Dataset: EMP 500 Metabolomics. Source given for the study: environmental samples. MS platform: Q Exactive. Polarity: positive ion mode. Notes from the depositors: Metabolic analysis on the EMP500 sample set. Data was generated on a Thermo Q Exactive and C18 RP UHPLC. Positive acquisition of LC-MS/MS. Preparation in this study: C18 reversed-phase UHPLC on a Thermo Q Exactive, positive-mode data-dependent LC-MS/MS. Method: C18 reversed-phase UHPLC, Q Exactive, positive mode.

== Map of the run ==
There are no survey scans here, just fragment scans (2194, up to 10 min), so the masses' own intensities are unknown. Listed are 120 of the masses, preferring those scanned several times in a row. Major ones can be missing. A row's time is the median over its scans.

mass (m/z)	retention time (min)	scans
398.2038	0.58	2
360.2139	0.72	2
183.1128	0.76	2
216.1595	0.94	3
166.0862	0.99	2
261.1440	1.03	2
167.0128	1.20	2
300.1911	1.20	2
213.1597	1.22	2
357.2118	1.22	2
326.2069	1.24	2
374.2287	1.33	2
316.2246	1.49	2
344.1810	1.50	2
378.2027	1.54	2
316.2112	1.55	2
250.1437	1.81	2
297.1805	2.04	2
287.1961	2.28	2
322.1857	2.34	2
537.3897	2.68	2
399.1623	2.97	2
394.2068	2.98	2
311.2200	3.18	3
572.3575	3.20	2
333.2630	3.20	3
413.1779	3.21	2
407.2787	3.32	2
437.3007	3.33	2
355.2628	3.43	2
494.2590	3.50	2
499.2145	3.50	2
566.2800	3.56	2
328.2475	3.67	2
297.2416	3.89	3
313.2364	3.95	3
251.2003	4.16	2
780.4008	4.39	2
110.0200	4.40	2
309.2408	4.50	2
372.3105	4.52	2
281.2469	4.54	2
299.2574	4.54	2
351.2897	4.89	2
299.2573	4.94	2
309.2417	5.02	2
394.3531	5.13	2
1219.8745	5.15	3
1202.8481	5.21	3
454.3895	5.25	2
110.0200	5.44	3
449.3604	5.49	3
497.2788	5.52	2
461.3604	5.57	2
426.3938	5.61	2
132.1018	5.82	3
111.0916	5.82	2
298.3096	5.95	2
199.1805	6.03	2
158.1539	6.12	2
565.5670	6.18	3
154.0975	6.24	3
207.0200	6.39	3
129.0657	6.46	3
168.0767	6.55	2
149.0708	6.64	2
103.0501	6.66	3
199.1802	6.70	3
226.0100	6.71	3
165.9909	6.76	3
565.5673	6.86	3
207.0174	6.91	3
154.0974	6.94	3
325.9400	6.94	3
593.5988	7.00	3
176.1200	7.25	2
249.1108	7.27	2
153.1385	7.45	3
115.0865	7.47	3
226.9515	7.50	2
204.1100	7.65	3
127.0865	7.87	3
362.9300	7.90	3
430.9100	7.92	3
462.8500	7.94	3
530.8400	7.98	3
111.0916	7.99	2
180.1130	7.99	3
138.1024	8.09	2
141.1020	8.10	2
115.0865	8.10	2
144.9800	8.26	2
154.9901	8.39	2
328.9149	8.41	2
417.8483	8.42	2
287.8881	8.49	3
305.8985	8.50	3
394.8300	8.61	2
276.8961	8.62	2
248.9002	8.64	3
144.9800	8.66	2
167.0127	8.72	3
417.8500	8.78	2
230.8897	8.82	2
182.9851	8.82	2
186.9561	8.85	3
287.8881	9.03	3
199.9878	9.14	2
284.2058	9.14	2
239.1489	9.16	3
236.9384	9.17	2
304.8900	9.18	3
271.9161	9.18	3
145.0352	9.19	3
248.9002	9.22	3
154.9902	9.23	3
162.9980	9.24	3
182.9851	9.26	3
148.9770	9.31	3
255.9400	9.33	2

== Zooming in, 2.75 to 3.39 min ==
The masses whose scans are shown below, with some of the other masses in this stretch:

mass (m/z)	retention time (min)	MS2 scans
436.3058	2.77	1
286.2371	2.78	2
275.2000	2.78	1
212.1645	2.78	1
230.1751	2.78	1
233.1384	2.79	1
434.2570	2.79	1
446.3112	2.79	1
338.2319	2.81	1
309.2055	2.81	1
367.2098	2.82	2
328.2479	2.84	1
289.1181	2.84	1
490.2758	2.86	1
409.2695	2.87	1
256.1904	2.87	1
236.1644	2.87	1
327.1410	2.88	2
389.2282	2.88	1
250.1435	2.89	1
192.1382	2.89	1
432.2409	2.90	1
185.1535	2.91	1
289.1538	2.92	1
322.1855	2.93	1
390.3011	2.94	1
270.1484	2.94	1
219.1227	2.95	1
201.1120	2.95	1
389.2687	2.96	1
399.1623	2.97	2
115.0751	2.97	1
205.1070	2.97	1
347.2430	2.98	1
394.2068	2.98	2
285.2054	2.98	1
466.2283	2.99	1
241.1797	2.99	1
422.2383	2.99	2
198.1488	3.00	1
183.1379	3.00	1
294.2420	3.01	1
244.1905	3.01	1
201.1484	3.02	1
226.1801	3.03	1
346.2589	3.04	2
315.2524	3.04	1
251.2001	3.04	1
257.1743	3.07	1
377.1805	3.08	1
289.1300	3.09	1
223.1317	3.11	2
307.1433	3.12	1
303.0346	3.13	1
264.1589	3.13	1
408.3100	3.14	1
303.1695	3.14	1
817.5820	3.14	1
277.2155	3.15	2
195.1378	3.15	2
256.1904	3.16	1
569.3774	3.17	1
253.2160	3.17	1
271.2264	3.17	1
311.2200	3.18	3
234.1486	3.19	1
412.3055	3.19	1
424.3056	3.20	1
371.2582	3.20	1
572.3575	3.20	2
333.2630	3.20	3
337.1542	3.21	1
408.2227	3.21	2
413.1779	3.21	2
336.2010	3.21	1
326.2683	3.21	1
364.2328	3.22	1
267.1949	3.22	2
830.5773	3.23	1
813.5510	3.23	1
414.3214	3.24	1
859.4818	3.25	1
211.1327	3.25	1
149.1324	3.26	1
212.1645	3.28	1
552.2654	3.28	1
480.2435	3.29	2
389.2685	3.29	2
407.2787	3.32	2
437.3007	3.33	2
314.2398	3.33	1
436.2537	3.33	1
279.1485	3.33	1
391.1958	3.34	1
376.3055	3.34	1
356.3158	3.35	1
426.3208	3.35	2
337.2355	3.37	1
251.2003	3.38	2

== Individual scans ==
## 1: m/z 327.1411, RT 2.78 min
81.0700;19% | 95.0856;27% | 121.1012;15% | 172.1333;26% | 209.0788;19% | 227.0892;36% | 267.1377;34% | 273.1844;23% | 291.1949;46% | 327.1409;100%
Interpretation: Likely formula C14H24O7 ([M+Na]+, ion C14H24NaO7+). This scan alone may not settle the call.
Peak assignments:
  m/z 327.1409 C14H24NaO7+ (precursor)
  m/z 227.0892 C9H16NaO5+
  m/z 209.0788 C9H14NaO4+
  m/z 121.1012 C9H13+
  m/z 95.0856 C7H11+
  m/z 81.0700 C6H9+

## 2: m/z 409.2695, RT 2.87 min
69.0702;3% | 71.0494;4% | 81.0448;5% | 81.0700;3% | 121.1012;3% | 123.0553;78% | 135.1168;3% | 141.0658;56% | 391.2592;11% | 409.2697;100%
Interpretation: Best ion formula, uncertain: C22H37N2O5+.
Peak assignments:
  m/z 409.2697 C22H37N2O5+ (precursor)
  m/z 391.2592 C22H35N2O4+
  m/z 141.0658 C6H9N2O2+
  m/z 135.1168 C10H15+
  m/z 123.0553 C6H7N2O+
  m/z 81.0700 C6H9+
  m/z 81.0448 C4H5N2+
  m/z 71.0494 C4H7O+

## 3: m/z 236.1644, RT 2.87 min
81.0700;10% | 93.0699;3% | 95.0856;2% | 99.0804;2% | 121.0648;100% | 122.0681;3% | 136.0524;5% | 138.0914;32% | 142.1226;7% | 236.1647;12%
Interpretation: Likely formula C14H21NO2 ([M+H]+, ion C14H22NO2+). Likely class: Phenols.
Peak assignments:
  m/z 236.1647 C14H22NO2+ (precursor)
  m/z 142.1226 C8H16NO+
  m/z 138.0914 C8H12NO+
  m/z 121.0648 C8H9O+
  m/z 81.0700 C6H9+

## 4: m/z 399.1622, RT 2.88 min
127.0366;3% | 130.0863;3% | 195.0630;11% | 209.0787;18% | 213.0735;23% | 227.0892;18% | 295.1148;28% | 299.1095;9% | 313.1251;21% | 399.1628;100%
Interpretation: Likely formula C17H28O9 ([M+Na]+, ion C17H28NaO9+). Likely class: Carboxylic acids and derivatives.
Structure candidates for C17H28O9 [M+Na]+, most likely first:
  COC(=O)CC(C)OC(=O)CC(C)OC(=O)CC(C)OC(=O)CC(C)O (in silico) 0.20
  other 0.80
Peak assignments:
  m/z 399.1628 C17H28NaO9+ (precursor)
  m/z 313.1251 C13H22NaO7+
  m/z 299.1095 C12H20NaO7+
  m/z 295.1148 C13H20NaO6+
  m/z 227.0892 C9H16NaO5+
  m/z 213.0735 C8H14NaO5+
  m/z 209.0787 C9H14NaO4+
  m/z 195.0630 C8H12NaO4+
  m/z 127.0366 C4H8NaO3+

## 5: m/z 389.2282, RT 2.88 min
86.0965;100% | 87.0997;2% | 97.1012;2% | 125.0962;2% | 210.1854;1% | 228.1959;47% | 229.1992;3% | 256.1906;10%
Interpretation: Tentative formulas, best first: C18H33N2O7+, score 0.53. If right, neutral C18H32N2O7, [M+H]+. If C18H33N2O7+: assigned ions: 256.1906 C14H26NO3+, 228.1959 C13H26NO2+, 86.0965 C5H12N+. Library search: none.

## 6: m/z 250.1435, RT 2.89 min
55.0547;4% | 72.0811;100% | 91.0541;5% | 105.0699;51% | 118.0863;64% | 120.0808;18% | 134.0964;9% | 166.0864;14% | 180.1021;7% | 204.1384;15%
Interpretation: The ion is C14H20NO3+. Likely class: Carboxylic acids and derivatives.
Peak assignments:
  m/z 204.1384 C13H18NO+
  m/z 180.1021 C10H14NO2+
  m/z 166.0864 C9H12NO2+
  m/z 134.0964 C9H12N+
  m/z 120.0808 C8H10N+
  m/z 118.0863 C5H12NO2+
  m/z 105.0699 C8H9+
  m/z 91.0541 C7H7+
  m/z 72.0811 C4H10N+

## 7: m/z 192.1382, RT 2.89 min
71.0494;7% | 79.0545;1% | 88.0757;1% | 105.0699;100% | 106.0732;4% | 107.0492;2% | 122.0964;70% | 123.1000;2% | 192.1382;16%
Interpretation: Likely formula C12H17NO ([M+H]+, ion C12H18NO+).
Peak assignments:
  m/z 192.1382 C12H18NO+ (precursor)
  m/z 122.0964 C8H12N+
  m/z 105.0699 C8H9+
  m/z 71.0494 C4H7O+

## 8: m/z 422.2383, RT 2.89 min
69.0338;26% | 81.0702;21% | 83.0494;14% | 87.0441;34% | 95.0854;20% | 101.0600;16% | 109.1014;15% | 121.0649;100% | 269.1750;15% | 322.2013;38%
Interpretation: Best ion formula, uncertain: C19H36NO9+.
Peak assignments:
  m/z 322.2013 C18H28NO4+
  m/z 269.1750 C15H25O4+
  m/z 121.0649 C8H9O+
  m/z 109.1014 C8H13+
  m/z 101.0600 C5H9O2+
  m/z 95.0854 C7H11+
  m/z 87.0441 C4H7O2+
  m/z 83.0494 C5H7O+
  m/z 81.0702 C6H9+
  m/z 69.0338 C4H5O+

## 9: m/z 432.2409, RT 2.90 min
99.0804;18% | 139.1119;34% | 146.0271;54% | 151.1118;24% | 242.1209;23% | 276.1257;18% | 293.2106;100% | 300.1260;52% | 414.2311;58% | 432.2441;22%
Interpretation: Likely formula C21H37NO6S ([M+H]+, ion C21H38NO6S+).
Peak assignments:
  m/z 432.2441 C21H38NO6S+ (precursor)
  m/z 414.2311 C21H36NO5S+
  m/z 300.1260 C14H22NO4S+
  m/z 293.2106 C18H29O3+
  m/z 276.1257 C12H22NO4S+
  m/z 242.1209 C12H20NO2S+
  m/z 151.1118 C10H15O+
  m/z 146.0271 C5H8NO2S+
  m/z 139.1119 C9H15O+
  m/z 99.0804 C6H11O+

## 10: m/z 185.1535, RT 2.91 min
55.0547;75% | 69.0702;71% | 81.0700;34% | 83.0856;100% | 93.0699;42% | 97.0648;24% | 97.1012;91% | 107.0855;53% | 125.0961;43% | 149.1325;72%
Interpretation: Likely formula C11H20O2 ([M+H]+, ion C11H21O2+).
Peak assignments:
  m/z 149.1325 C11H17+
  m/z 125.0961 C8H13O+
  m/z 107.0855 C8H11+
  m/z 97.1012 C7H13+
  m/z 97.0648 C6H9O+
  m/z 93.0699 C7H9+
  m/z 83.0856 C6H11+
  m/z 81.0700 C6H9+
  m/z 69.0702 C5H9+
  m/z 55.0547 C4H7+

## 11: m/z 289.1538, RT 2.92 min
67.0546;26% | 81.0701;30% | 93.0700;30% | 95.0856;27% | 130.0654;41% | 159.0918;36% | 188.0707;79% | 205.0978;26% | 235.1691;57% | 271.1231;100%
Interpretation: Best ion formula, uncertain: C16H21N2O3+. This ion alone may not settle the call.
Peak assignments:
  m/z 205.0978 C11H13N2O2+
  m/z 188.0707 C11H10NO2+
  m/z 159.0918 C10H11N2+
  m/z 130.0654 C9H8N+
  m/z 95.0856 C7H11+
  m/z 93.0700 C7H9+
  m/z 81.0701 C6H9+
  m/z 67.0546 C5H7+

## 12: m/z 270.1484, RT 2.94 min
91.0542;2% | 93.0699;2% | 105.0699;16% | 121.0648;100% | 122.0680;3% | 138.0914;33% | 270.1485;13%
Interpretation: Lipid FA 9:4 amide of tyramine (C17H19NO2, [M+H]+), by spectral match. Belongs to N-acyl amide.
Peak assignments:
  m/z 270.1485 C17H20NO2+ (precursor)
  m/z 138.0914 C8H12NO+
  m/z 121.0648 C8H9O+
  m/z 105.0699 C8H9+
  m/z 93.0699 C7H9+
  m/z 91.0542 C7H7+

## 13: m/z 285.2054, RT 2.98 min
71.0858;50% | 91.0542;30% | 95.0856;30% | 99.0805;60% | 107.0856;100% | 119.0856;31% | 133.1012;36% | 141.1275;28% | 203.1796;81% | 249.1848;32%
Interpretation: Likely formula C16H28O4 ([M+H]+, ion C16H29O4+).
Peak assignments:
  m/z 249.1848 C16H25O2+
  m/z 203.1796 C15H23+
  m/z 141.1275 C9H17O+
  m/z 133.1012 C10H13+
  m/z 119.0856 C9H11+
  m/z 107.0856 C8H11+
  m/z 99.0805 C6H11O+
  m/z 95.0856 C7H11+
  m/z 91.0542 C7H7+
  m/z 71.0858 C5H11+

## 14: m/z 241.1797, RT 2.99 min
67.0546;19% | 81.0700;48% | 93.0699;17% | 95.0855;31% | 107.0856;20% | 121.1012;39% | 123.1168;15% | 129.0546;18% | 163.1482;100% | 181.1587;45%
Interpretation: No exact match. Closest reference: FA 12:1;O ([M+H]+ 215.1642), shifted by +26.0157 (+C2H2). 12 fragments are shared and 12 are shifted. That gives C14H24O3 ([M+H]+). The link is tentative.
Peak assignments:
  m/z 181.1587 C12H21O+
  m/z 163.1482 C12H19+
  m/z 123.1168 C9H15+
  m/z 121.1012 C9H13+
  m/z 107.0856 C8H11+
  m/z 95.0855 C7H11+
  m/z 93.0699 C7H9+
  m/z 81.0700 C6H9+
  m/z 67.0546 C5H7+

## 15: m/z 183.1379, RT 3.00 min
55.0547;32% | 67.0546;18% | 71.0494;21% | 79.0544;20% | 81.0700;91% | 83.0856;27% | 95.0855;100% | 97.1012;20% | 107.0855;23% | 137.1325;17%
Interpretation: Likely formula C11H18O2 ([M+H]+, ion C11H19O2+).
Peak assignments:
  m/z 137.1325 C10H17+
  m/z 107.0855 C8H11+
  m/z 97.1012 C7H13+
  m/z 95.0855 C7H11+
  m/z 83.0856 C6H11+
  m/z 81.0700 C6H9+
  m/z 79.0544 C6H7+
  m/z 71.0494 C4H7O+
  m/z 67.0546 C5H7+
  m/z 55.0547 C4H7+

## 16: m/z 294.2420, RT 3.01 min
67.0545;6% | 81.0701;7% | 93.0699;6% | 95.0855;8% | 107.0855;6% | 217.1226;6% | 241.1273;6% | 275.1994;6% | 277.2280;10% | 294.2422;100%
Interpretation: The ion is C18H32NO2+.
Peak assignments:
  m/z 294.2422 C18H32NO2+ (precursor)
  m/z 107.0855 C8H11+
  m/z 95.0855 C7H11+
  m/z 93.0699 C7H9+
  m/z 81.0701 C6H9+
  m/z 67.0545 C5H7+

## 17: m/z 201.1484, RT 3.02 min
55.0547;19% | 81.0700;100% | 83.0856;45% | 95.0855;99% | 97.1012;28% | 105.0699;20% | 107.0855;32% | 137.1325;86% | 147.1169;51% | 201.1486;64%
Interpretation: Level 3: related to the [M+H-H2O]+ ion of Brassylic acid, O=C(O)CCCCCCCCCCCC(=O)O, with -C2H2 (-26.0157 Da). (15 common, 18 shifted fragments) That gives C11H21O3+. The formula is firmer than the structure.
Peak assignments:
  m/z 201.1486 C11H21O3+ (precursor)
  m/z 147.1169 C11H15+
  m/z 137.1325 C10H17+
  m/z 107.0855 C8H11+
  m/z 105.0699 C8H9+
  m/z 97.1012 C7H13+
  m/z 95.0855 C7H11+
  m/z 83.0856 C6H11+
  m/z 81.0700 C6H9+
  m/z 55.0547 C4H7+

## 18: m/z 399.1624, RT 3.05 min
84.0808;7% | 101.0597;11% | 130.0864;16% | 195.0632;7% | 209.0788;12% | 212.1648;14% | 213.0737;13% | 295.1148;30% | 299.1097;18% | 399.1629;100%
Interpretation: By mass alone: 130.0864 C6H12NO2+, 84.0808 C5H10N+. Possible markers: 84.0808 (lysine or pipecolate immonium). No formula scored well. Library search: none.

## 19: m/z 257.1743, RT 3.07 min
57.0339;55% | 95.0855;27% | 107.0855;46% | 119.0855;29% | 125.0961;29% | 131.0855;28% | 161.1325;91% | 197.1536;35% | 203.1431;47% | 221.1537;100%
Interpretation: The ion is C14H25O4+.
Peak assignments:
  m/z 221.1537 C14H21O2+
  m/z 203.1431 C14H19O+
  m/z 197.1536 C12H21O2+
  m/z 161.1325 C12H17+
  m/z 131.0855 C10H11+
  m/z 125.0961 C8H13O+
  m/z 119.0855 C9H11+
  m/z 107.0855 C8H11+
  m/z 95.0855 C7H11+
  m/z 57.0339 C3H5O+

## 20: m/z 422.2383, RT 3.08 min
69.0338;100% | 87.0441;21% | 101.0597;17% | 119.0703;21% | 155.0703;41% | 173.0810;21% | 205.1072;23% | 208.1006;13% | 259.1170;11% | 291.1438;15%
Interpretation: Best ion formula, uncertain: C19H36NO9+.
Peak assignments:
  m/z 291.1438 C13H23O7+
  m/z 259.1170 C12H19O6+
  m/z 205.1072 C9H17O5+
  m/z 173.0810 C8H13O4+
  m/z 155.0703 C8H11O3+
  m/z 119.0703 C5H11O3+
  m/z 101.0597 C5H9O2+
  m/z 87.0441 C4H7O2+
  m/z 69.0338 C4H5O+

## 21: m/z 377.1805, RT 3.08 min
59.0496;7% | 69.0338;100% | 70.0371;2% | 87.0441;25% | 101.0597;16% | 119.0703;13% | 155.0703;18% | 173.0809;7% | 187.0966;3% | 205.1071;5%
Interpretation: The ion is C17H29O9+. Likely class: Carboxylic acids and derivatives.
Peak assignments:
  m/z 205.1071 C9H17O5+
  m/z 173.0809 C8H13O4+
  m/z 155.0703 C8H11O3+
  m/z 119.0703 C5H11O3+
  m/z 101.0597 C5H9O2+
  m/z 87.0441 C4H7O2+
  m/z 69.0338 C4H5O+
  m/z 59.0496 C3H7O+

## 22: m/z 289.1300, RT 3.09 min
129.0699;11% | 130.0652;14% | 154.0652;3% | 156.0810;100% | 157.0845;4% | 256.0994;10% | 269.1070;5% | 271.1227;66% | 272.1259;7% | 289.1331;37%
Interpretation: By mass alone: 156.0810 C11H10N+, 130.0652 C9H8N+, 129.0699 C10H9+. No formula scored well. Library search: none.

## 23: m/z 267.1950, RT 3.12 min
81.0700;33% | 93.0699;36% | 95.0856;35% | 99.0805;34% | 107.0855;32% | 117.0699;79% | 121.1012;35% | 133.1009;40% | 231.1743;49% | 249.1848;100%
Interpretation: Mass differences fit H2O to 249.1848, 2 H2O to 231.1743. By mass alone: 133.1009 C10H13+, 121.1012 C9H13+, 107.0855 C8H11+, 95.0856 C7H11+, 93.0699 C7H9+, 81.0700 C6H9+. No formula scored well. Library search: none.

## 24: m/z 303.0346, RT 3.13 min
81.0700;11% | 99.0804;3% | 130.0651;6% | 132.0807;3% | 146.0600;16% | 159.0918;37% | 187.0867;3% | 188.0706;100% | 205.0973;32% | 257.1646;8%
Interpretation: By mass alone: 81.0700 C6H9+. No formula scored well. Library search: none.

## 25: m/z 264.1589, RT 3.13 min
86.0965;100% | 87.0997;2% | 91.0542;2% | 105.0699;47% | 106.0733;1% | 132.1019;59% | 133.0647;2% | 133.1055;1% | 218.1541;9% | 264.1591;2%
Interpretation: Likely formula C15H21NO3 ([M+H]+, ion C15H22NO3+). Likely class: Carboxylic acids and derivatives.
Peak assignments:
  m/z 264.1591 C15H22NO3+ (precursor)
  m/z 218.1541 C14H20NO+
  m/z 132.1019 C6H14NO2+
  m/z 105.0699 C8H9+
  m/z 86.0965 C5H12N+

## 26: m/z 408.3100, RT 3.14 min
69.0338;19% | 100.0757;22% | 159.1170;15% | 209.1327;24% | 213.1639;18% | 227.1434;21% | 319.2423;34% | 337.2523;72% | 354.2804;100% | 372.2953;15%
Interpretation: Level 3: related to the [M+H]+ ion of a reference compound, CC(CCC(=O)OCCN)C1CCC2C3C(O)CC4CC(O)CCC4(C)C3CC(O)C12C, with -C2H4O (-44.0262 Da). (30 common, 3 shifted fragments) So [M+H]+ of C24H41NO4. The scaffold is a hypothesis.
Peak assignments:
  m/z 354.2804 C24H36NO+
  m/z 337.2523 C24H33O+
  m/z 319.2423 C24H31+
  m/z 213.1639 C16H21+
  m/z 209.1327 C16H17+
  m/z 159.1170 C12H15+
  m/z 100.0757 C5H10NO+

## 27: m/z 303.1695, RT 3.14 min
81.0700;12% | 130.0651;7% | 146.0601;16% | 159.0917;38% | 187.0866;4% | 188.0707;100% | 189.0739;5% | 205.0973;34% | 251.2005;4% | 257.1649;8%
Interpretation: Likely formula C17H22N2O3 ([M+H]+, ion C17H23N2O3+). Likely class: Carboxylic acids and derivatives.
Structure candidates for C17H22N2O3 [M+H]+, most likely first:
  2-(hexanoylamino)-3-(1H-indol-3-yl)propanoic acid, CCCCCC(=O)NC(Cc1c[nH]c2ccccc12)C(=O)O (in silico) 0.09
  3-(1H-indol-3-yl)-2-(3-methylpentanoylamino)propanoic acid, CCC(C)CC(=O)NC(Cc1c[nH]c2ccccc12)C(=O)O 0.08
  CC(C)C(C)C(=O)NC(Cc1c[nH]c2ccccc12)C(=O)O 0.07
  other 0.76
Peak assignments:
  m/z 257.1649 C16H21N2O+
  m/z 205.0973 C11H13N2O2+
  m/z 188.0707 C11H10NO2+
  m/z 159.0917 C10H11N2+
  m/z 146.0601 C9H8NO+
  m/z 130.0651 C9H8N+
  m/z 81.0700 C6H9+

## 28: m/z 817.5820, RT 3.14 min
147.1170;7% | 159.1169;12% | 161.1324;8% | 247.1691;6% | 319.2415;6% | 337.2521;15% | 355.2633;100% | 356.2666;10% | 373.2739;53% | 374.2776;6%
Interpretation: The ion is C48H81O10+. Likely class: Steroids and steroid derivatives.
Peak assignments:
  m/z 373.2739 C24H37O3+
  m/z 355.2633 C24H35O2+
  m/z 337.2521 C24H33O+
  m/z 319.2415 C24H31+
  m/z 247.1691 C16H23O2+
  m/z 161.1324 C12H17+
  m/z 159.1169 C12H15+
  m/z 147.1170 C11H15+

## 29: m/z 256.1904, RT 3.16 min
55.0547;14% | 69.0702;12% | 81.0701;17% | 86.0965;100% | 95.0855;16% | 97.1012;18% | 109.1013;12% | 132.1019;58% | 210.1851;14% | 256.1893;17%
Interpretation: Likely formula C14H25NO3 ([M+H]+, ion C14H26NO3+). Likely class: Carboxylic acids and derivatives.
Peak assignments:
  m/z 256.1893 C14H26NO3+ (precursor)
  m/z 210.1851 C13H24NO+
  m/z 132.1019 C6H14NO2+
  m/z 109.1013 C8H13+
  m/z 97.1012 C7H13+
  m/z 95.0855 C7H11+
  m/z 86.0965 C5H12N+
  m/z 81.0701 C6H9+
  m/z 69.0702 C5H9+
  m/z 55.0547 C4H7+

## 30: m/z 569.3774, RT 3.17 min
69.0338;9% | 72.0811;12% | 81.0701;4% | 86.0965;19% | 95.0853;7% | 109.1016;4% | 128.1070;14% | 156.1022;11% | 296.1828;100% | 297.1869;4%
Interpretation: By mass alone: 156.1022 C8H14NO2+, 95.0853 C7H11+, 86.0965 C5H12N+, 72.0811 C4H10N+, 69.0338 C4H5O+. Possible markers: 86.0965 (leucine or isoleucine immonium). No formula scored well. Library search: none.

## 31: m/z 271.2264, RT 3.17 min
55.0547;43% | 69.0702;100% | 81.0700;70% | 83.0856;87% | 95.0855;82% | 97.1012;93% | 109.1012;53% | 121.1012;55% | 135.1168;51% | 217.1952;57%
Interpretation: Level 3: related to the [M+H]+ ion of 16-hydroxypalmitic acid, O=C(O)CCCCCCCCCCCCCCCO, with -H2 (-2.0157 Da). (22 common, 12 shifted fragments) Formula C16H30O3, [M+H]+. Likely change: two fewer hydrogens (one more ring or double bond). The link is tentative.
Peak assignments:
  m/z 217.1952 C16H25+
  m/z 135.1168 C10H15+
  m/z 121.1012 C9H13+
  m/z 109.1012 C8H13+
  m/z 97.1012 C7H13+
  m/z 95.0855 C7H11+
  m/z 83.0856 C6H11+
  m/z 81.0700 C6H9+
  m/z 69.0702 C5H9+
  m/z 55.0547 C4H7+

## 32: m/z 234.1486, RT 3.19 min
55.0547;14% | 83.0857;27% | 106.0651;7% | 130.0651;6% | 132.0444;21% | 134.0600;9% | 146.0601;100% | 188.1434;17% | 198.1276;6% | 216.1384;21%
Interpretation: The ion is C14H20NO2+.
Peak assignments:
  m/z 216.1384 C14H18NO+
  m/z 198.1276 C14H16N+
  m/z 188.1434 C13H18N+
  m/z 146.0601 C9H8NO+
  m/z 134.0600 C8H8NO+
  m/z 132.0444 C8H6NO+
  m/z 130.0651 C9H8N+
  m/z 106.0651 C7H8N+
  m/z 83.0857 C6H11+
  m/z 55.0547 C4H7+

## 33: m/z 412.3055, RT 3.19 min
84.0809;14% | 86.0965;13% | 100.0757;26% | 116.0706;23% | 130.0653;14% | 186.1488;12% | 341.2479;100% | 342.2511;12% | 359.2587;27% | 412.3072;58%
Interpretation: The ion is C23H42NO5+. Likely class: Steroids and steroid derivatives.
Peak assignments:
  m/z 412.3072 C23H42NO5+ (precursor)
  m/z 359.2587 C23H35O3+
  m/z 341.2479 C23H33O2+
  m/z 186.1488 C10H20NO2+

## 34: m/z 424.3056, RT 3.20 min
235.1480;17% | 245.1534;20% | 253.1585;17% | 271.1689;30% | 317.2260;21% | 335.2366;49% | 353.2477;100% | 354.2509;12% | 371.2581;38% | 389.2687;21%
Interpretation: [M+NH4]+ of C24H38O5; best candidate, uncertain: 7-Ketodeoxycholic acid, CC(CCC(=O)O)C1CCC2C3C(=O)CC4CC(O)CCC4(C)C3CC(O)C12C. Likely class: Steroids and steroid derivatives.
Structure candidates for C24H38O5 [M+NH4]+, most likely first:
  7-Ketodeoxycholic acid, CC(CCC(=O)O)C1CCC2C3C(=O)CC4CC(O)CCC4(C)C3CC(O)C12C 0.67
  other 0.33
Peak assignments:
  m/z 389.2687 C24H37O4+
  m/z 371.2581 C24H35O3+
  m/z 353.2477 C24H33O2+
  m/z 335.2366 C24H31O+

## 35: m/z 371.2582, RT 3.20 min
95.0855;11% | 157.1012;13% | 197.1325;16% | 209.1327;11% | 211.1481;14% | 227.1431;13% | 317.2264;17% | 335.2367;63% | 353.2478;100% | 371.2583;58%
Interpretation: Appears at about the same time as scan 34, and together they fit one molecule, C24H38O5, as [M+NH4]+ there and [M+H-2H2O]+ here. That would make the ion C24H35O3+.
Peak assignments:
  m/z 371.2583 C24H35O3+ (precursor)
  m/z 353.2478 C24H33O2+
  m/z 335.2367 C24H31O+
  m/z 317.2264 C24H29+
  m/z 227.1431 C16H19O+
  m/z 211.1481 C16H19+
  m/z 209.1327 C16H17+
  m/z 197.1325 C15H17+
  m/z 157.1012 C12H13+
  m/z 95.0855 C7H11+

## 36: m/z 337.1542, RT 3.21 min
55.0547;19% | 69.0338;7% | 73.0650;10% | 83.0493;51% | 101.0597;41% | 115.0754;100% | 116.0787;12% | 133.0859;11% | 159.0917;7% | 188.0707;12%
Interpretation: Best ion formula, uncertain: C20H21N2O3+.
Peak assignments:
  m/z 188.0707 C11H10NO2+
  m/z 159.0917 C10H11N2+
  m/z 115.0754 C6H11O2+
  m/z 101.0597 C5H9O2+
  m/z 83.0493 C5H7O+
  m/z 73.0650 C4H9O+
  m/z 69.0338 C4H5O+
  m/z 55.0547 C4H7+

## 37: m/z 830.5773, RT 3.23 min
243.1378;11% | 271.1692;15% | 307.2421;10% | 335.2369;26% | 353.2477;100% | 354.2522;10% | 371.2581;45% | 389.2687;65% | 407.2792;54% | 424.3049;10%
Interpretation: Comes out with scan 34, and together they fit one molecule, C24H38O5, as [M+NH4]+ there and [2M+NH4]+ here. From this scan alone: Likely 3-Dehydrocholic acid, CC(CCC(=O)O)C1CCC2C3C(O)CC4CC(=O)CCC4(C)C3CC(O)C12C or a close isomer (C24H38O5, [2M+NH4]+). Likely class: Steroids and steroid derivatives. This ion alone may not settle the call.
Peak assignments:
  m/z 424.3049 C24H42NO5+
  m/z 407.2792 C24H39O5+
  m/z 389.2687 C24H37O4+
  m/z 371.2581 C24H35O3+
  m/z 353.2477 C24H33O2+
  m/z 335.2369 C24H31O+
  m/z 307.2421 C23H31+
  m/z 271.1692 C18H23O2+
  m/z 243.1378 C16H19O2+

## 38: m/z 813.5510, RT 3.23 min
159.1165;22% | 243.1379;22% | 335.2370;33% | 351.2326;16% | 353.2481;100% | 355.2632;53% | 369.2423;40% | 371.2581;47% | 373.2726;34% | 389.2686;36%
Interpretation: Elutes with scan 37, and the two masses fit one molecule, C24H38O5, as [2M+NH4]+ there and [2M+H]+ here. So this ion is probably C48H77O10+.
Peak assignments:
  m/z 389.2686 C24H37O4+
  m/z 373.2726 C24H37O3+
  m/z 371.2581 C24H35O3+
  m/z 369.2423 C24H33O3+
  m/z 355.2632 C24H35O2+
  m/z 353.2481 C24H33O2+
  m/z 351.2326 C24H31O2+
  m/z 335.2370 C24H31O+
  m/z 243.1379 C16H19O2+
  m/z 159.1165 C12H15+

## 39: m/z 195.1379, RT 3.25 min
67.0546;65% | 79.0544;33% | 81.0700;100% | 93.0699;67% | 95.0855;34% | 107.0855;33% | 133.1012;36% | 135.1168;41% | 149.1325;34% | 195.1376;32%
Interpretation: The ion is C12H19O2+.
Peak assignments:
  m/z 195.1376 C12H19O2+ (precursor)
  m/z 149.1325 C11H17+
  m/z 135.1168 C10H15+
  m/z 133.1012 C10H13+
  m/z 107.0855 C8H11+
  m/z 95.0855 C7H11+
  m/z 93.0699 C7H9+
  m/z 81.0700 C6H9+
  m/z 79.0544 C6H7+
  m/z 67.0546 C5H7+

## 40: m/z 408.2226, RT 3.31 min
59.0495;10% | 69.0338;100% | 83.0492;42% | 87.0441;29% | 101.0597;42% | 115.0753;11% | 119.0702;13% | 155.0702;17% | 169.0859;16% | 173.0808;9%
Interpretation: Likely formula C18H30O9 ([M+NH4]+, ion C18H34NO9+). Likely class: Carboxylic acids and derivatives.
Peak assignments:
  m/z 173.0808 C8H13O4+
  m/z 169.0859 C9H13O3+
  m/z 155.0702 C8H11O3+
  m/z 119.0702 C5H11O3+
  m/z 115.0753 C6H11O2+
  m/z 101.0597 C5H9O2+
  m/z 87.0441 C4H7O2+
  m/z 83.0492 C5H7O+
  m/z 69.0338 C4H5O+
  m/z 59.0495 C3H7O+

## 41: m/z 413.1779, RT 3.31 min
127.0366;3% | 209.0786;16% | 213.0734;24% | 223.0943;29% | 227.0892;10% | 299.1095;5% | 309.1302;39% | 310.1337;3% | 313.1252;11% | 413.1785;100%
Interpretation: Comes out with scan 40, and the two masses fit one molecule, C18H30O9, as [M+NH4]+ there and [M+Na]+ here. That would make the ion C18H30NaO9+.
Structure candidates for C18H30O9 [M+Na]+, most likely first:
  CCOC(=O)CC(C)OC(=O)CC(C)OC(=O)CC(C)OC(=O)CC(C)O (in silico) 0.19
  other 0.81
Peak assignments:
  m/z 413.1785 C18H30NaO9+ (precursor)
  m/z 313.1252 C13H22NaO7+
  m/z 309.1302 C14H22NaO6+
  m/z 299.1095 C12H20NaO7+
  m/z 227.0892 C9H16NaO5+
  m/z 223.0943 C10H16NaO4+
  m/z 213.0734 C8H14NaO5+
  m/z 209.0786 C9H14NaO4+
  m/z 127.0366 C4H8NaO3+

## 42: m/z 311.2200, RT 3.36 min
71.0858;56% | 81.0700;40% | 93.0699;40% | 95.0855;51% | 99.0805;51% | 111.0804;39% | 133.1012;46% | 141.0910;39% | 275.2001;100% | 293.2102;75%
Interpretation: The ion is C18H31O4+.
Peak assignments:
  m/z 293.2102 C18H29O3+
  m/z 275.2001 C18H27O2+
  m/z 141.0910 C8H13O2+
  m/z 133.1012 C10H13+
  m/z 111.0804 C7H11O+
  m/z 99.0805 C6H11O+
  m/z 95.0855 C7H11+
  m/z 93.0699 C7H9+
  m/z 81.0700 C6H9+
  m/z 71.0858 C5H11+

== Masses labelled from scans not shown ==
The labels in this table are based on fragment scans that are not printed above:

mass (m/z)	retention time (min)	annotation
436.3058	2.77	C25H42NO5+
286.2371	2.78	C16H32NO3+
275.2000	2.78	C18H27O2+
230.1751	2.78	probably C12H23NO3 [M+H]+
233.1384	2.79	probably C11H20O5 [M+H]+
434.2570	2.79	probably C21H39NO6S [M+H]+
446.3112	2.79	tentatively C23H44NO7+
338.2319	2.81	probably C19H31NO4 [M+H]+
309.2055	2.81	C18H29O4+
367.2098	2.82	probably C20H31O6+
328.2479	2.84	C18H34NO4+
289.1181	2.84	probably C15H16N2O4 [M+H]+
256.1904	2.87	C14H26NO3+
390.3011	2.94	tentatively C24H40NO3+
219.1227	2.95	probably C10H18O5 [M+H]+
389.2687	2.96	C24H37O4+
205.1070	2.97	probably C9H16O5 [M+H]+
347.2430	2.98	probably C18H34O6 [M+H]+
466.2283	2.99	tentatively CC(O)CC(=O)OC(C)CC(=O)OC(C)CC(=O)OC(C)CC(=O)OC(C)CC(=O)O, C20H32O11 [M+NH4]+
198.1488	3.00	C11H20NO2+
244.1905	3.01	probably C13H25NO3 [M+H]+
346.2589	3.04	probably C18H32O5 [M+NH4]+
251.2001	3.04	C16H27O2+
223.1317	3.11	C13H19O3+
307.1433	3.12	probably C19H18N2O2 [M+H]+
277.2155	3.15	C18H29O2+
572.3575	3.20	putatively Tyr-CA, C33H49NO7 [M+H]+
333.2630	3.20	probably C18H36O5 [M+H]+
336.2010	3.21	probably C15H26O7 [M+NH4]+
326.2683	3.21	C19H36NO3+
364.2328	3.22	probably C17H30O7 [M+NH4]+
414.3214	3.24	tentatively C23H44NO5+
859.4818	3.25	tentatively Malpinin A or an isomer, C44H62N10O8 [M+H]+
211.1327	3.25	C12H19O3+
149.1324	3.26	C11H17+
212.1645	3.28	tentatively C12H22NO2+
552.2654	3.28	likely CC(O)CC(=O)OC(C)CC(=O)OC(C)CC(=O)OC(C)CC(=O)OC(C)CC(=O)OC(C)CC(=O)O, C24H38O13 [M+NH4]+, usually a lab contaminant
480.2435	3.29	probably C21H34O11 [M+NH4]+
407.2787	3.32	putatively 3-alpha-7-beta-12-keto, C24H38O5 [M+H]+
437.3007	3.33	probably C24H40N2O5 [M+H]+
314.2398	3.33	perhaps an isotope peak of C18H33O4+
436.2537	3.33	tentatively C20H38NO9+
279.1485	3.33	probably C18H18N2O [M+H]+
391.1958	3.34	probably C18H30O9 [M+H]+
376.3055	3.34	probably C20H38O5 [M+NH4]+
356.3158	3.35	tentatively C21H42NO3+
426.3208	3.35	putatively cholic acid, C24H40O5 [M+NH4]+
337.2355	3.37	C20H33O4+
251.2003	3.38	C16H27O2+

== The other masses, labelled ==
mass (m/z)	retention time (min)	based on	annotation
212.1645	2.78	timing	probably [M+H-H2O]+ of the molecule that gives 230.1751 (C12H23NO3)
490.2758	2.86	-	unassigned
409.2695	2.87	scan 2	tentatively C22H37N2O5+
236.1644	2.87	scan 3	probably C14H21NO2 [M+H]+
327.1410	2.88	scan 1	probably C14H24O7 [M+Na]+
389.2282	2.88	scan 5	unassigned
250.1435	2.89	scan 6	C14H20NO3+
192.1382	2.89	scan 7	probably C12H17NO [M+H]+
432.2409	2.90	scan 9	probably C21H37NO6S [M+H]+
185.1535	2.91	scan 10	probably C11H20O2 [M+H]+
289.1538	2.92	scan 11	tentatively C16H21N2O3+
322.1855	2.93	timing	probably [M+NH4]+ of the molecule that gives 327.1410 (C14H24O7)
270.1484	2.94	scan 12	putatively FA 9:4 amide of tyramine, C17H19NO2 [M+H]+
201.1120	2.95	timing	probably [M+H-H2O]+ of the molecule that gives 219.1227 (C10H18O5)
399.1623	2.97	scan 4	probably C17H28O9 [M+Na]+
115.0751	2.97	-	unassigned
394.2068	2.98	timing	probably [M+NH4]+ of the molecule that gives 399.1623 (C17H28O9)
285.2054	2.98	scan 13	probably C16H28O4 [M+H]+
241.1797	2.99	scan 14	probably C14H24O3 [M+H]+
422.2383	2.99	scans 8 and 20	tentatively C19H36NO9+
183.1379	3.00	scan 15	probably C11H18O2 [M+H]+
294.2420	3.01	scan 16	C18H32NO2+
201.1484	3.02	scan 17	C11H21O3+
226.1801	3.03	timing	probably [M+H-H2O]+ of the molecule that gives 244.1905 (C13H25NO3)
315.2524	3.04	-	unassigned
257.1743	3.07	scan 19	C14H25O4+
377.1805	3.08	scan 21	C17H29O9+
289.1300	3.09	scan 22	unassigned
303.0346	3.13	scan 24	unassigned
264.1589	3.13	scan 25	probably C15H21NO3 [M+H]+
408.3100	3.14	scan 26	probably C24H41NO4 [M+H]+
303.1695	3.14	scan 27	probably C17H22N2O3 [M+H]+
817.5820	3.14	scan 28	C48H81O10+
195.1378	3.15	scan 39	C12H19O2+
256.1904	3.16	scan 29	probably C14H25NO3 [M+H]+
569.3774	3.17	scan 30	unassigned
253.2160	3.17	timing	probably [M+H-H2O]+ of the molecule that gives 271.2264 (C16H30O3)
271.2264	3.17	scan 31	probably C16H30O3 [M+H]+
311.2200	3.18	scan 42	C18H31O4+
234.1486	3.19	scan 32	C14H20NO2+
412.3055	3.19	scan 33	C23H42NO5+
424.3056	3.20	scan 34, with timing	tentatively 7-Ketodeoxycholic acid, C24H38O5 [M+NH4]+, though it may just be [M+NH4]+ of the molecule that gives 830.5773 (likely 3-Dehydrocholic acid or an isomer)
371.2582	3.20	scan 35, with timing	probably [M+H-2H2O]+ of the molecule that gives 830.5773 (likely 3-Dehydrocholic acid or an isomer)
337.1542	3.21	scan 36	tentatively C20H21N2O3+
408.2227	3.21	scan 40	probably C18H30O9 [M+NH4]+
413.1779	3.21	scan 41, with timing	probably [M+Na]+ of the molecule that gives 408.2227 (C18H30O9)
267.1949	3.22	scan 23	unassigned
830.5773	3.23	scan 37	likely 3-Dehydrocholic acid or an isomer, C24H38O5 [2M+NH4]+
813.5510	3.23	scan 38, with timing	probably [2M+H]+ of the molecule that gives 830.5773 (likely 3-Dehydrocholic acid or an isomer)
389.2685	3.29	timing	probably [M+H-H2O]+ of the molecule that gives 407.2787 (putatively 3-alpha-7-beta-12-keto)

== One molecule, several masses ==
- At 2.78 min, 2 masses probably come from one molecule, C12H23NO3: 230.1751 [M+H]+ and 212.1645 [M+H-H2O]+.
- At 2.88 min, 2 masses probably come from one molecule, C14H24O7: 327.1410 [M+Na]+ and 322.1855 [M+NH4]+.
- At 2.95 min, 2 masses probably come from one molecule, C10H18O5: 219.1227 [M+H]+ and 201.1120 [M+H-H2O]+.
- At 2.97 min, 2 masses probably come from one molecule, C17H28O9: 399.1623 [M+Na]+ and 394.2068 [M+NH4]+.
- At 3.01 min, 2 masses probably come from one molecule, C13H25NO3: 244.1905 [M+H]+ and 226.1801 [M+H-H2O]+.
- At 3.17 min, 2 masses probably come from one molecule, C16H30O3: 271.2264 [M+H]+ and 253.2160 [M+H-H2O]+.
- At 3.21 min, 2 masses probably come from one molecule, C18H30O9: 408.2227 [M+NH4]+ and 413.1779 [M+Na]+.
- At 3.23 min, 3 masses probably come from one molecule, likely 3-Dehydrocholic acid or an isomer (C24H38O5): 830.5773 [2M+NH4]+, 371.2582 [M+H-2H2O]+ and 813.5510 [2M+H]+.
- At 3.32 min, 2 masses probably come from one molecule, putatively 3-alpha-7-beta-12-keto (C24H38O5): 407.2787 [M+H]+ and 389.2685 [M+H-H2O]+.